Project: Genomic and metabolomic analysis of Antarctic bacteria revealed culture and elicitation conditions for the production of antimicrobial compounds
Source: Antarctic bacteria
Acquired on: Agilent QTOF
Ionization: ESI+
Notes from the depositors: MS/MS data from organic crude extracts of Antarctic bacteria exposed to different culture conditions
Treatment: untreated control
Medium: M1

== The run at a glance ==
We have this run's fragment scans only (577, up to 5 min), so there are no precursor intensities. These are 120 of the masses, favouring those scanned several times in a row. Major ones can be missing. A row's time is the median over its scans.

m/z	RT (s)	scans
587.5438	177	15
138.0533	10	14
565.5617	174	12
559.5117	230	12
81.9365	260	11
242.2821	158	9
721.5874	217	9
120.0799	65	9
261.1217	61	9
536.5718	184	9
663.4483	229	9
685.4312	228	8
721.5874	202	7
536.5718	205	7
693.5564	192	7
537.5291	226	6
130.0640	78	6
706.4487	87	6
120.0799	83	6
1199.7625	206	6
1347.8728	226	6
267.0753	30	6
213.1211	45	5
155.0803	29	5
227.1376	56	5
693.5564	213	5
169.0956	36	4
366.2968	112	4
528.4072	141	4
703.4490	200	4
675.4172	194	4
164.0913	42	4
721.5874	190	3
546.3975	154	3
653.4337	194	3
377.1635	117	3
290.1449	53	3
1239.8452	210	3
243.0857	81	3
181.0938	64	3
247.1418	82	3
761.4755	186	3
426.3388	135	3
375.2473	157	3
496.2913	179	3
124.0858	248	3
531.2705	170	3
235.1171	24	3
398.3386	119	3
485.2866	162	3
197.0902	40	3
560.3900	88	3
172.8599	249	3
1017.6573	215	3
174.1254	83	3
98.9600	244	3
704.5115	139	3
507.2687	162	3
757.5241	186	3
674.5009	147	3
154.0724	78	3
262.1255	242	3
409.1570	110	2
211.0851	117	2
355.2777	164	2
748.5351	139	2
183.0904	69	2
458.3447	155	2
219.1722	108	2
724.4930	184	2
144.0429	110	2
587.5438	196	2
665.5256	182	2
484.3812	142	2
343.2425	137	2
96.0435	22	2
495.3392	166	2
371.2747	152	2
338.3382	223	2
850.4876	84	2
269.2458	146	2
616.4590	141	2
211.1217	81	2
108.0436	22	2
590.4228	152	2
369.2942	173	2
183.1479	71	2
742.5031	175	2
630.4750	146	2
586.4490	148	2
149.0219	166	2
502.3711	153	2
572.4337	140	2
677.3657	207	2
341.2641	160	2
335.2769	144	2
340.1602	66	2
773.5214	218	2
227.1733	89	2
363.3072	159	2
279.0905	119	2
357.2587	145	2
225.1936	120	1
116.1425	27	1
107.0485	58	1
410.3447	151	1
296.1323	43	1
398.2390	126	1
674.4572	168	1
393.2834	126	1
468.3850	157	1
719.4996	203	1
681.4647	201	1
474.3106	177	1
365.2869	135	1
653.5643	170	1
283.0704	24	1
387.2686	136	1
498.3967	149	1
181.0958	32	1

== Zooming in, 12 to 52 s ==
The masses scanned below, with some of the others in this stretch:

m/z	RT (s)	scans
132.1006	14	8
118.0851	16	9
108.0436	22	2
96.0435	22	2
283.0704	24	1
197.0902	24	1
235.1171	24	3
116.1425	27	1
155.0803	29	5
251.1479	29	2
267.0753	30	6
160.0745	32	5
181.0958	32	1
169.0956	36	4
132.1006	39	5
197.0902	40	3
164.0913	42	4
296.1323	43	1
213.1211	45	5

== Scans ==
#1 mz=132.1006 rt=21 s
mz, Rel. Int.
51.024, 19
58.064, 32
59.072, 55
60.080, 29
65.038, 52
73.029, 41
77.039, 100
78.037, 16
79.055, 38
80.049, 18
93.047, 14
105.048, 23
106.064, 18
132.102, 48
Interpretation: Tentative composition C6H14NO2+. Estimated probability 0.65.
Chance of each structure:
- 0.20 (3-hydroxy-2-oxopropyl)-trimethylazanium, C[N+](C)(C)CC(=O)CO as [M]+
- 0.04 Beta-alanine betaine, C[N+](C)(C)CCC(=O)[O-] as [M+H]+
- 0.76 not listed
Annotated peaks:
- 51.024 = C4H3+
- 58.064 = C3H8N+ loss of C3H6O2
- 60.080 = C3H10N+ loss of C3H4O2
- 65.038 = C5H5+
- 73.029 = C3H5O2+ loss of C3H9N
- 79.055 = C6H7+ loss of 2 H2O + NH3
- 80.049 = C5H6N+
- 132.102 = precursor

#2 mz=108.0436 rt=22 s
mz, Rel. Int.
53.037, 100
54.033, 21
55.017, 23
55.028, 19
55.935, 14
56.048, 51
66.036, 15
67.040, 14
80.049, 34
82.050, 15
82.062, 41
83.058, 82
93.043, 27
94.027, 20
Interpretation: Ion formula C6H6NO+; adduct and structure open. Much of the strong signal is not assigned to this ion.

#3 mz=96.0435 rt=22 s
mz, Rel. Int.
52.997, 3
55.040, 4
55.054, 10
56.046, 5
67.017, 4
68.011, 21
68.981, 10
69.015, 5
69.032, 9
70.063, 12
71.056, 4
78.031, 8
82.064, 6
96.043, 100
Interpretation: Ion formula C5H6NO+; adduct and structure open. A better scan would help confirm this.

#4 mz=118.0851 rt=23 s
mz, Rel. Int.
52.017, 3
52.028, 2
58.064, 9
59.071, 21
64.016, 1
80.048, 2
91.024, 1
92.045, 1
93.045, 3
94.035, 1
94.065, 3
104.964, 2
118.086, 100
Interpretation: Ion formula C5H12NO2+; adduct and structure open. Estimated probability 0.95.
Annotated peaks:
- 52.017 = C3H2N+
- 58.064 = C3H8N+ loss of C2H4O2
- 118.086 = precursor

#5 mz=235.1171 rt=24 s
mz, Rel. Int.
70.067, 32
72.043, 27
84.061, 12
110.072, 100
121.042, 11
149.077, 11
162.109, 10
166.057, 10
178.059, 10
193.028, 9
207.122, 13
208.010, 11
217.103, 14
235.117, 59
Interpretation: Likely Cyclo(his-pro), O=C1C(Cc2cnc[nH]2)N=C(O)C2CCCN12 (C11H14N4O2, [M+H]+). Estimated probability 0.84.
Chance of each structure for C11H14N4O2 [M+H]+:
- 0.84 Cyclo(his-pro), O=C1C(Cc2cnc[nH]2)N=C(O)C2CCCN12
- 0.16 not listed
Annotated peaks:
- 207.122 = C10H15N4O+ loss of CO
- 235.117 = precursor

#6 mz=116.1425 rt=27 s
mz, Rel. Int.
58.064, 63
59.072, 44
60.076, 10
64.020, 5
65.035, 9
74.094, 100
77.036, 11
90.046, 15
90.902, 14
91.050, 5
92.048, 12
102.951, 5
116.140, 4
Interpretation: Ion formula C7H18N+; adduct and structure open. A better scan would help confirm this. Much of the strong signal is not assigned to this ion.

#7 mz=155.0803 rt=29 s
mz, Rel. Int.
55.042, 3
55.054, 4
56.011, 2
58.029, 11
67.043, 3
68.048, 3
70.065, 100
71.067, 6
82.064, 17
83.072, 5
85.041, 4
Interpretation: Likely formula C7H10N2O2 ([M+H]+, ion C7H11N2O2+). Estimated probability 1.00.
Chance of each structure for C7H10N2O2 [M+H]+:
- 0.38 Cyclo-prolylglycine, O=C1NCC(=O)N2CCCC12
- 0.15 3-prop-2-enylpiperazine-2,5-dione, C=CCC1NC(=O)CNC1=O
- 0.06 3-propan-2-ylidenepiperazine-2,5-dione, CC(C)=C1NC(=O)CNC1=O
- 0.03 6,7,8,8a-tetrahydro-4H-pyrrolo[1,2-a]pyrazine-1,3-dione, O=C1CN2CCCC2C(=O)N1
- 0.38 not listed
Annotated peaks:
- 55.054 = C4H7+
- 58.029 = C2H4NO+ loss of C5H7NO
- 70.065 = C4H8N+ loss of C3H3NO2
- 82.064 = C5H8N+ loss of C2H3NO2
- 85.041 = C3H5N2O+ loss of C4H6O

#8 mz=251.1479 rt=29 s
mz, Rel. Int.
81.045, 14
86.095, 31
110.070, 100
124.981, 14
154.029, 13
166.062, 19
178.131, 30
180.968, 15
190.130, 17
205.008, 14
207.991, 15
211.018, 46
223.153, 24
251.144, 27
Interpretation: Tentative composition C12H19N4O2+.

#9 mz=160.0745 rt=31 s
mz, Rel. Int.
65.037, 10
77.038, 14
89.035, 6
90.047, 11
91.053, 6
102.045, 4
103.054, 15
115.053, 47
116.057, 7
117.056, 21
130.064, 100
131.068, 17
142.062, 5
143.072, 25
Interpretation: Tentatively quinolin-4-ylmethanol, OCc1ccnc2ccccc12 (C10H9NO, [M+H]+). Estimated probability 0.57. Likely class: Quinolines and derivatives.
Chance of each structure for C10H9NO [M+H]+:
- 0.57 quinolin-4-ylmethanol, OCc1ccnc2ccccc12
- 0.43 not listed
Annotated peaks:
- 65.037 = C5H5+ loss of C5H5NO
- 77.038 = C6H5+ loss of C4H5NO
- 91.053 = C7H7+ loss of C3H3NO
- 103.054 = C8H7+ loss of C2H3NO
- 115.053 = C9H7+ loss of CH3NO
- 130.064 = C9H8N+ loss of CH2O

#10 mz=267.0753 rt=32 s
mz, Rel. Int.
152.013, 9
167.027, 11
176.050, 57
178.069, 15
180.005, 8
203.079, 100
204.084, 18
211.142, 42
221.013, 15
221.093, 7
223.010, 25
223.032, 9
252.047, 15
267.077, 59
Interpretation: Tentative composition C10H16N2NaO3S+. A better scan would help confirm this. Estimated probability 0.69.
Chance of each structure for C10H16N2O3S [M+Na]+:
- 0.26 Cyclo(L-Pro-OMet), C[S+]([O-])CCC1NC(=O)C2CCCN2C1=O
- 0.74 not listed
Annotated peaks:
- 152.013 = C5H7NNaOS+
- 167.027 = C7H7N2OS+
- 176.050 = C8H11NNaS+ loss of C2H5NO3
- 178.069 = C10H12NS+
- 203.079 = C9H12N2NaO2+ loss of CH4OS
- 267.077 = precursor

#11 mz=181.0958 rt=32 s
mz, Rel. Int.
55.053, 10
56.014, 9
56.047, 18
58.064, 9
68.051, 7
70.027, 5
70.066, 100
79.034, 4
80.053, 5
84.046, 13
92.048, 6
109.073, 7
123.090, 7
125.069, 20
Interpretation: Tentative composition C9H13N2O2+. Estimated probability 0.66.
Annotated peaks:
- 55.053 = C4H7+
- 56.014 = C2H2NO+
- 58.064 = C3H8N+
- 70.066 = C4H8N+
- 92.048 = C6H6N+ loss of C3H7NO2
- 123.090 = C7H11N2+ loss of C2H2O2
- 125.069 = C6H9N2O+ loss of C3H4O

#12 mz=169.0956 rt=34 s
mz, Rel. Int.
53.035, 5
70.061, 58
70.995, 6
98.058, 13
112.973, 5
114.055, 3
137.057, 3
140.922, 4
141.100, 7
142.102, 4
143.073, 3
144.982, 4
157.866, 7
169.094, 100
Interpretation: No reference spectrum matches. No formula scored well. Mass differences fit CO to 141.100.

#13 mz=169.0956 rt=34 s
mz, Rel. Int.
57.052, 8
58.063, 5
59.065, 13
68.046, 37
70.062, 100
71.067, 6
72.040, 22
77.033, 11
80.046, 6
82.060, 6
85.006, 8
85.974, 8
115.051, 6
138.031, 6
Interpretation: Ion formula C8H13N2O2+; adduct and structure open. A better scan would help confirm this. Much of the strong signal is not assigned to this ion.

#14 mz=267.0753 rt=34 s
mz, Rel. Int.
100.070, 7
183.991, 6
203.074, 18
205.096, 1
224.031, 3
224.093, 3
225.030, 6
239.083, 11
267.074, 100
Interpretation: Tentative composition C10H16N2NaO3S+. A better scan would help confirm this. Estimated probability 0.69.
Chance of each structure for C10H16N2O3S [M+Na]+:
- 0.26 Cyclo(L-Pro-OMet), C[S+]([O-])CCC1NC(=O)C2CCCN2C1=O
- 0.74 not listed
Annotated peaks:
- 203.074 = C9H15O3S+ loss of CHN2Na
- 225.030 = C7H10N2NaO3S+ loss of C3H6
- 239.083 = C9H16N2NaO2S+ loss of CO
- 267.074 = precursor

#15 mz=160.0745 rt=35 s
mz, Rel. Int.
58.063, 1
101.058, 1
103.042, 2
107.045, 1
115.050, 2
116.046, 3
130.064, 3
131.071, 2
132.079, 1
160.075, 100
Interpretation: Likely formula C10H9NO ([M+H]+, ion C10H10NO+). A better scan would help confirm this. Estimated probability 0.74.
Annotated peaks:
- 130.064 = C9H8N+ loss of CH2O
- 132.079 = C9H10N+ loss of CO
- 160.075 = precursor

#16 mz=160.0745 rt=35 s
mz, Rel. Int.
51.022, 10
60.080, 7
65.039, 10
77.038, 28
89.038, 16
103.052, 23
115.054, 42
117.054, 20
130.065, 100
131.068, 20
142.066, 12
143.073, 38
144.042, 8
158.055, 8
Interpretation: Tentatively quinolin-4-ylmethanol, OCc1ccnc2ccccc12 (C10H9NO, [M+H]+). Estimated probability 0.67.
Chance of each structure for C10H9NO [M+H]+:
- 0.67 quinolin-4-ylmethanol, OCc1ccnc2ccccc12
- 0.33 not listed
Annotated peaks:
- 51.022 = C4H3+
- 65.039 = C5H5+ loss of C5H5NO
- 77.038 = C6H5+ loss of C4H5NO
- 89.038 = C7H5+ loss of C3H5NO
- 115.054 = C9H7+ loss of CH3NO
- 130.065 = C9H8N+ loss of CH2O
- 142.066 = C10H8N+ loss of H2O

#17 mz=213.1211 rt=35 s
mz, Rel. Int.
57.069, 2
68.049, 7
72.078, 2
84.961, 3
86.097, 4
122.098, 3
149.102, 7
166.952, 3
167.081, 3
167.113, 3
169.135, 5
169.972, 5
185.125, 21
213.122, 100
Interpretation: Ion formula C10H17N2O3+; adduct and structure open. A better scan would help confirm this.

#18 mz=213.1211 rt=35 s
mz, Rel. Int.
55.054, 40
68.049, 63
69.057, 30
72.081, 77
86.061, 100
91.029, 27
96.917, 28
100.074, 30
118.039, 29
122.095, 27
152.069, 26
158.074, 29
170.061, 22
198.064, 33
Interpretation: Likely formula C10H16N2O3 ([M+H]+, ion C10H17N2O3+). A better scan would help confirm this. Estimated probability 0.92.
Chance of each structure for C10H16N2O3 [M+H]+:
- 0.44 CC(C)C1NC(=O)C2CC(O)CN2C1=O
- 0.09 CC(C)C1NC(=O)C2C(O)CCN2C1=O
- 0.47 not listed
Annotated peaks:
- 55.054 = C4H7+
- 68.049 = C4H6N+
- 72.081 = C4H10N+
- 86.061 = C4H8NO+
- 91.029 = C5H3N2+
- 122.095 = C8H12N+ loss of C2H5NO3
- 152.069 = C8H10NO2+ loss of C2H7NO

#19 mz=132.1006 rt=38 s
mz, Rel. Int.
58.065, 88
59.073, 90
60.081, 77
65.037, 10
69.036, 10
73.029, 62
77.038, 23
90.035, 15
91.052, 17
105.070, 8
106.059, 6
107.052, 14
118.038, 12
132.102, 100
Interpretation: Ion formula C6H14NO2+; adduct and structure open. A better scan would help confirm this. Estimated probability 0.98.
Chance of each structure:
- 0.17 (2-hydroxy-3-oxopropyl)-trimethylazanium, C[N+](C)(C)CC(O)C=O as [M]+
- 0.13 Beta-alanine betaine, C[N+](C)(C)CCC(=O)[O-] as [M+H]+
- 0.70 not listed
Annotated peaks:
- 58.065 = C3H8N+ loss of C3H6O2
- 60.081 = C3H10N+ loss of C3H4O2
- 65.037 = C5H5+
- 73.029 = C3H5O2+ loss of C3H9N
- 132.102 = precursor

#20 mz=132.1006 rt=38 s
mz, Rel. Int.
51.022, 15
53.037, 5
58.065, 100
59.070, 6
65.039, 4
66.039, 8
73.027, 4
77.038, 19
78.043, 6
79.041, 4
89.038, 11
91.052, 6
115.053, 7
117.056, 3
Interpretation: Ion formula C6H14NO2+; adduct and structure open. A better scan would help confirm this. Estimated probability 0.97.
Annotated peaks:
- 51.022 = C4H3+
- 53.037 = C4H5+
- 58.065 = C3H8N+ loss of C3H6O2
- 65.039 = C5H5+
- 73.027 = C3H5O2+ loss of C3H9N

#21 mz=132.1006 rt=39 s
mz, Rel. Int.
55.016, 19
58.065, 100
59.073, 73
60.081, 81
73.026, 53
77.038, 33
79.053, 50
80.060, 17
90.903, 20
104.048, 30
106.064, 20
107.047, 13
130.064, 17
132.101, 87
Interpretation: Ion formula C6H14NO2+; adduct and structure open. A better scan would help confirm this. Estimated probability 0.98.
Chance of each structure:
- 0.17 (2-hydroxy-3-oxopropyl)-trimethylazanium, C[N+](C)(C)CC(O)C=O as [M]+
- 0.13 Beta-alanine betaine, C[N+](C)(C)CCC(=O)[O-] as [M+H]+
- 0.70 not listed
Annotated peaks:
- 58.065 = C3H8N+ loss of C3H6O2
- 60.081 = C3H10N+ loss of C3H4O2
- 79.053 = C6H7+ loss of 2 H2O + NH3
- 132.101 = precursor

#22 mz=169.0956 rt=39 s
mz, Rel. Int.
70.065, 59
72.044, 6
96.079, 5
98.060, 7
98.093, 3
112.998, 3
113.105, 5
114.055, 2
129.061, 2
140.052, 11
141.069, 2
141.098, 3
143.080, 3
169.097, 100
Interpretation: Tentatively Cyclo(-Ala-Pro), CC1N=C(O)C2CCCN2C1=O (C8H12N2O2, [M+H]+). A better scan would help confirm this. Estimated probability 0.68.
Chance of each structure for C8H12N2O2 [M+H]+:
- 0.68 Cyclo(-Ala-Pro), CC1N=C(O)C2CCCN2C1=O
- 0.32 not listed
Annotated peaks:
- 70.065 = C4H8N+ loss of C4H5NO2
- 72.044 = C3H6NO+ loss of C5H7NO
- 98.060 = C5H8NO+ loss of C3H5NO
- 114.055 = C5H8NO2+ loss of C3H5N
- 143.080 = C6H11N2O2+ loss of C2H2
- 169.097 = precursor

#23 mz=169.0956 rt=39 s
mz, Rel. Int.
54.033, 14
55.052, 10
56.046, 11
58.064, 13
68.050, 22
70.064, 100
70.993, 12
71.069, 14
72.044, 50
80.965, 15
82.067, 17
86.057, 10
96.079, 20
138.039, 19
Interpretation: Likely formula C8H12N2O2 ([M+H]+, ion C8H13N2O2+). Estimated probability 0.82.
Chance of each structure for C8H12N2O2 [M+H]+:
- 0.14 Cyclo(-Ala-Pro), CC1N=C(O)C2CCCN2C1=O
- 0.86 not listed
Annotated peaks:
- 54.033 = C3H4N+
- 58.064 = C3H8N+
- 68.050 = C4H6N+
- 70.064 = C4H8N+ loss of C4H5NO2
- 72.044 = C3H6NO+ loss of C5H7NO
- 96.079 = C6H10N+ loss of C2H3NO2

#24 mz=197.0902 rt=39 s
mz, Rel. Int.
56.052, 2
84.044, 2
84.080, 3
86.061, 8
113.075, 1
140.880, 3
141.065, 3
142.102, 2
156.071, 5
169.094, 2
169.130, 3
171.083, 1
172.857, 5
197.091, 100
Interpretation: Ion formula C9H13N2O3+; adduct and structure open. A better scan would help confirm this.

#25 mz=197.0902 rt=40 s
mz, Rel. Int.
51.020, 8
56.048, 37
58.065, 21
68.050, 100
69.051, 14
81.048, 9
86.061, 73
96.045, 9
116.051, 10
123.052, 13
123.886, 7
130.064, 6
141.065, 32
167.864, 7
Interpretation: Likely formula C9H12N2O3 ([M+H]+, ion C9H13N2O3+). Estimated probability 0.87.
Chance of each structure for C9H12N2O3 [M+H]+:
- 0.04 C=CCN1C(=O)N2CCCC2(O)C1=O
- 0.03 C=CCN1C(=O)C2CC(O)CN2C1=O (in silico)
- 0.03 C=CC1NC(=O)C2CC(O)CN2C1=O (in silico)
- 0.03 O=C1C2CC(O)CN2C(=O)N1C1CC1 (in silico)
- 0.87 not listed
Annotated peaks:
- 56.048 = C3H6N+
- 58.065 = C3H8N+
- 68.050 = C4H6N+
- 86.061 = C4H8NO+
- 96.045 = C5H6NO+
- 116.051 = C8H6N+
- 141.065 = C6H9N2O2+ loss of C3H4O

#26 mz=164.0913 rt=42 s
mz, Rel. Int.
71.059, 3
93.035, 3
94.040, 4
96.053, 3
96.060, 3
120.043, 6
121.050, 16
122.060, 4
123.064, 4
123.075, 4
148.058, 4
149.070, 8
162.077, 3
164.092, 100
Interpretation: Tentatively 6-dimethylaminopurine, CN(C)c1ncnc2nc[nH]c12 (C7H9N5, [M+H]+).

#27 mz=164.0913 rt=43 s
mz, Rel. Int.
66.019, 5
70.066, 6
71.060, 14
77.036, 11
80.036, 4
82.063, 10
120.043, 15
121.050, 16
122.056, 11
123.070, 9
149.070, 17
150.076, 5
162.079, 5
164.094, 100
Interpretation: Likely 6-dimethylaminopurine, CN(C)c1ncnc2nc[nH]c12 (C7H9N5, [M+H]+). Estimated probability 0.84.
Chance of each structure for C7H9N5 [M+H]+:
- 0.84 6-dimethylaminopurine, CN(C)c1ncnc2nc[nH]c12
- 0.16 not listed
Annotated peaks:
- 70.066 = C4H8N+ loss of C3H2N4
- 71.060 = C3H7N2+ loss of C4H3N3
- 121.050 = C5H5N4+ loss of C2H5N
- 164.094 = precursor

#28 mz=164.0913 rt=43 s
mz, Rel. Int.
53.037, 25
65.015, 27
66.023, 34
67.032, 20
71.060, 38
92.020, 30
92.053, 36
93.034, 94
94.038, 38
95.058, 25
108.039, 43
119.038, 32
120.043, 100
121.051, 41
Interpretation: Ion formula C7H10N5+; adduct and structure open. A better scan would help confirm this.

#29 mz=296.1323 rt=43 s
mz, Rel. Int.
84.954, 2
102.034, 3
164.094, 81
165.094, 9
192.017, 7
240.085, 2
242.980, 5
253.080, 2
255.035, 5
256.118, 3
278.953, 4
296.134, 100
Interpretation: Tentatively n6-ethyladenosine, CCNc1ncnc2c1ncn2C1OC(CO)C(O)C1O or a related isomer (C12H17N5O4, [M+H]+). Estimated probability 0.50.
Annotated peaks:
- 164.094 = C7H10N5+
- 296.134 = precursor

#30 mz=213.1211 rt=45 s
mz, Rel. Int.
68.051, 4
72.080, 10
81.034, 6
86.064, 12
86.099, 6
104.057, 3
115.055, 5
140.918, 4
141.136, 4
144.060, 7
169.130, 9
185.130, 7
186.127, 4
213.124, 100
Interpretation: Ion formula C10H17N2O3+; adduct and structure open. A better scan would help confirm this.

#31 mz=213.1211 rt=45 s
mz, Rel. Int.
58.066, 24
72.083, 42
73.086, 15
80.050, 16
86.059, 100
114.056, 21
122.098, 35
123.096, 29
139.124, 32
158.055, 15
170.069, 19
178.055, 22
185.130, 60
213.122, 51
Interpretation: Likely formula C10H16N2O3 ([M+H]+, ion C10H17N2O3+). A better scan would help confirm this. Estimated probability 0.91.
Chance of each structure for C10H16N2O3 [M+H]+:
- 0.43 CC(C)C1NC(=O)C2CC(O)CN2C1=O
- 0.06 CC(C)C1NC(=O)C2C(O)CCN2C1=O
- 0.51 not listed
Annotated peaks:
- 58.066 = C3H8N+
- 80.050 = C5H6N+
- 86.059 = C4H8NO+
- 114.056 = C5H8NO2+ loss of C5H9NO
- 213.122 = precursor

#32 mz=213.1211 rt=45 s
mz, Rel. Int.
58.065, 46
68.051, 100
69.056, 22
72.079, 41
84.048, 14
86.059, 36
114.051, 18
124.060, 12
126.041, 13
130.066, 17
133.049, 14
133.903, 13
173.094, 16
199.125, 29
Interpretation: Likely formula C10H16N2O3 ([M+H]+, ion C10H17N2O3+). Estimated probability 0.91. Likely class: Carboxylic acids and derivatives. A better scan would help confirm this.
Chance of each structure for C10H16N2O3 [M+H]+:
- 0.44 CC(C)C1NC(=O)C2CC(O)CN2C1=O
- 0.09 CC(C)C1NC(=O)C2C(O)CCN2C1=O
- 0.47 not listed
Annotated peaks:
- 58.065 = C3H8N+
- 68.051 = C4H6N+
- 86.059 = C4H8NO+
- 130.066 = C9H8N+

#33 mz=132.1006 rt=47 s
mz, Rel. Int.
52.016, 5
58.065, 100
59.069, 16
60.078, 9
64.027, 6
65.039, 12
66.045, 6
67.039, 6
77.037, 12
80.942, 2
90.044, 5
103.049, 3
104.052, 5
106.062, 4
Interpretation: Ion formula C6H14NO2+; adduct and structure open. A better scan would help confirm this. Estimated probability 0.97.
Annotated peaks:
- 58.065 = C3H8N+ loss of C3H6O2
- 65.039 = C5H5+

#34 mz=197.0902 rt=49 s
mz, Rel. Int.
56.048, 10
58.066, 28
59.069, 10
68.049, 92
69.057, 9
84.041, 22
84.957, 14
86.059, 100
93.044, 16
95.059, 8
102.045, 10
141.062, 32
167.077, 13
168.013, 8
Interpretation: Likely formula C9H12N2O3 ([M+H]+, ion C9H13N2O3+). Estimated probability 0.86.
Chance of each structure for C9H12N2O3 [M+H]+:
- 0.04 C=CCN1C(=O)N2CCCC2(O)C1=O
- 0.03 C=CCN1C(=O)C2CC(O)CN2C1=O (in silico)
- 0.03 C=CC1NC(=O)C2CC(O)CN2C1=O (in silico)
- 0.03 O=C1C2CC(O)CN2C(=O)N1C1CC1 (in silico)
- 0.87 not listed
Annotated peaks:
- 56.048 = C3H6N+
- 58.066 = C3H8N+
- 68.049 = C4H6N+
- 86.059 = C4H8NO+
- 93.044 = C5H5N2+
- 95.059 = C5H7N2+

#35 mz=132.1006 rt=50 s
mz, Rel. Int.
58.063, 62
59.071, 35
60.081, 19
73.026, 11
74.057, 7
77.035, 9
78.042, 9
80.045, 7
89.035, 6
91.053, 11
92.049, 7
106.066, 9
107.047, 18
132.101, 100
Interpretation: Ion formula C6H14NO2+; adduct and structure open. A better scan would help confirm this. Estimated probability 0.98.
Chance of each structure:
- 0.17 (2-hydroxy-3-oxopropyl)-trimethylazanium, C[N+](C)(C)CC(O)C=O as [M]+
- 0.13 Beta-alanine betaine, C[N+](C)(C)CCC(=O)[O-] as [M+H]+
- 0.70 not listed
Annotated peaks:
- 58.063 = C3H8N+ loss of C3H6O2
- 60.081 = C3H10N+ loss of C3H4O2
- 132.101 = precursor

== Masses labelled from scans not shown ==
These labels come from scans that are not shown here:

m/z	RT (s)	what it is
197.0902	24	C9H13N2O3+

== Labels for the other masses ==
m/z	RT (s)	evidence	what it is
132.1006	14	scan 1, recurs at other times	tentatively C6H14NO2+ (perhaps background, or a peak's tail)
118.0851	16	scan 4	C5H12NO2+
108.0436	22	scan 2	probably C6H6NO+ (the spectrum may be mixed)
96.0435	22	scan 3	probably C5H6NO+
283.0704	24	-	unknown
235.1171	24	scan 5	likely Cyclo(his-pro), C11H14N4O2 [M+H]+
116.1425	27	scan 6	probably C7H18N+ (the spectrum may be mixed)
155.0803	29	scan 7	probably C7H10N2O2 [M+H]+
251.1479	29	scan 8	tentatively C12H19N4O2+
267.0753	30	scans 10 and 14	tentatively C10H16N2NaO3S+
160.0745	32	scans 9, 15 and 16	tentatively quinolin-4-ylmethanol, C10H9NO [M+H]+
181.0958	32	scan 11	tentatively C9H13N2O2+
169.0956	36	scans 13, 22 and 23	tentatively Cyclo(-Ala-Pro), C8H12N2O2 [M+H]+
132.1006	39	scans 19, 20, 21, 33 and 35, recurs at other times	probably C6H14NO2+ (perhaps background, or a peak's tail)
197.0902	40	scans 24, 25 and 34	probably C9H12N2O3 [M+H]+
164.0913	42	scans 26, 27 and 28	likely 6-dimethylaminopurine, C7H9N5 [M+H]+
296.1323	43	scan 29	tentatively n6-ethyladenosine or an isomer, C12H17N5O4 [M+H]+
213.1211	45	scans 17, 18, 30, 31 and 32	probably C10H16N2O3 [M+H]+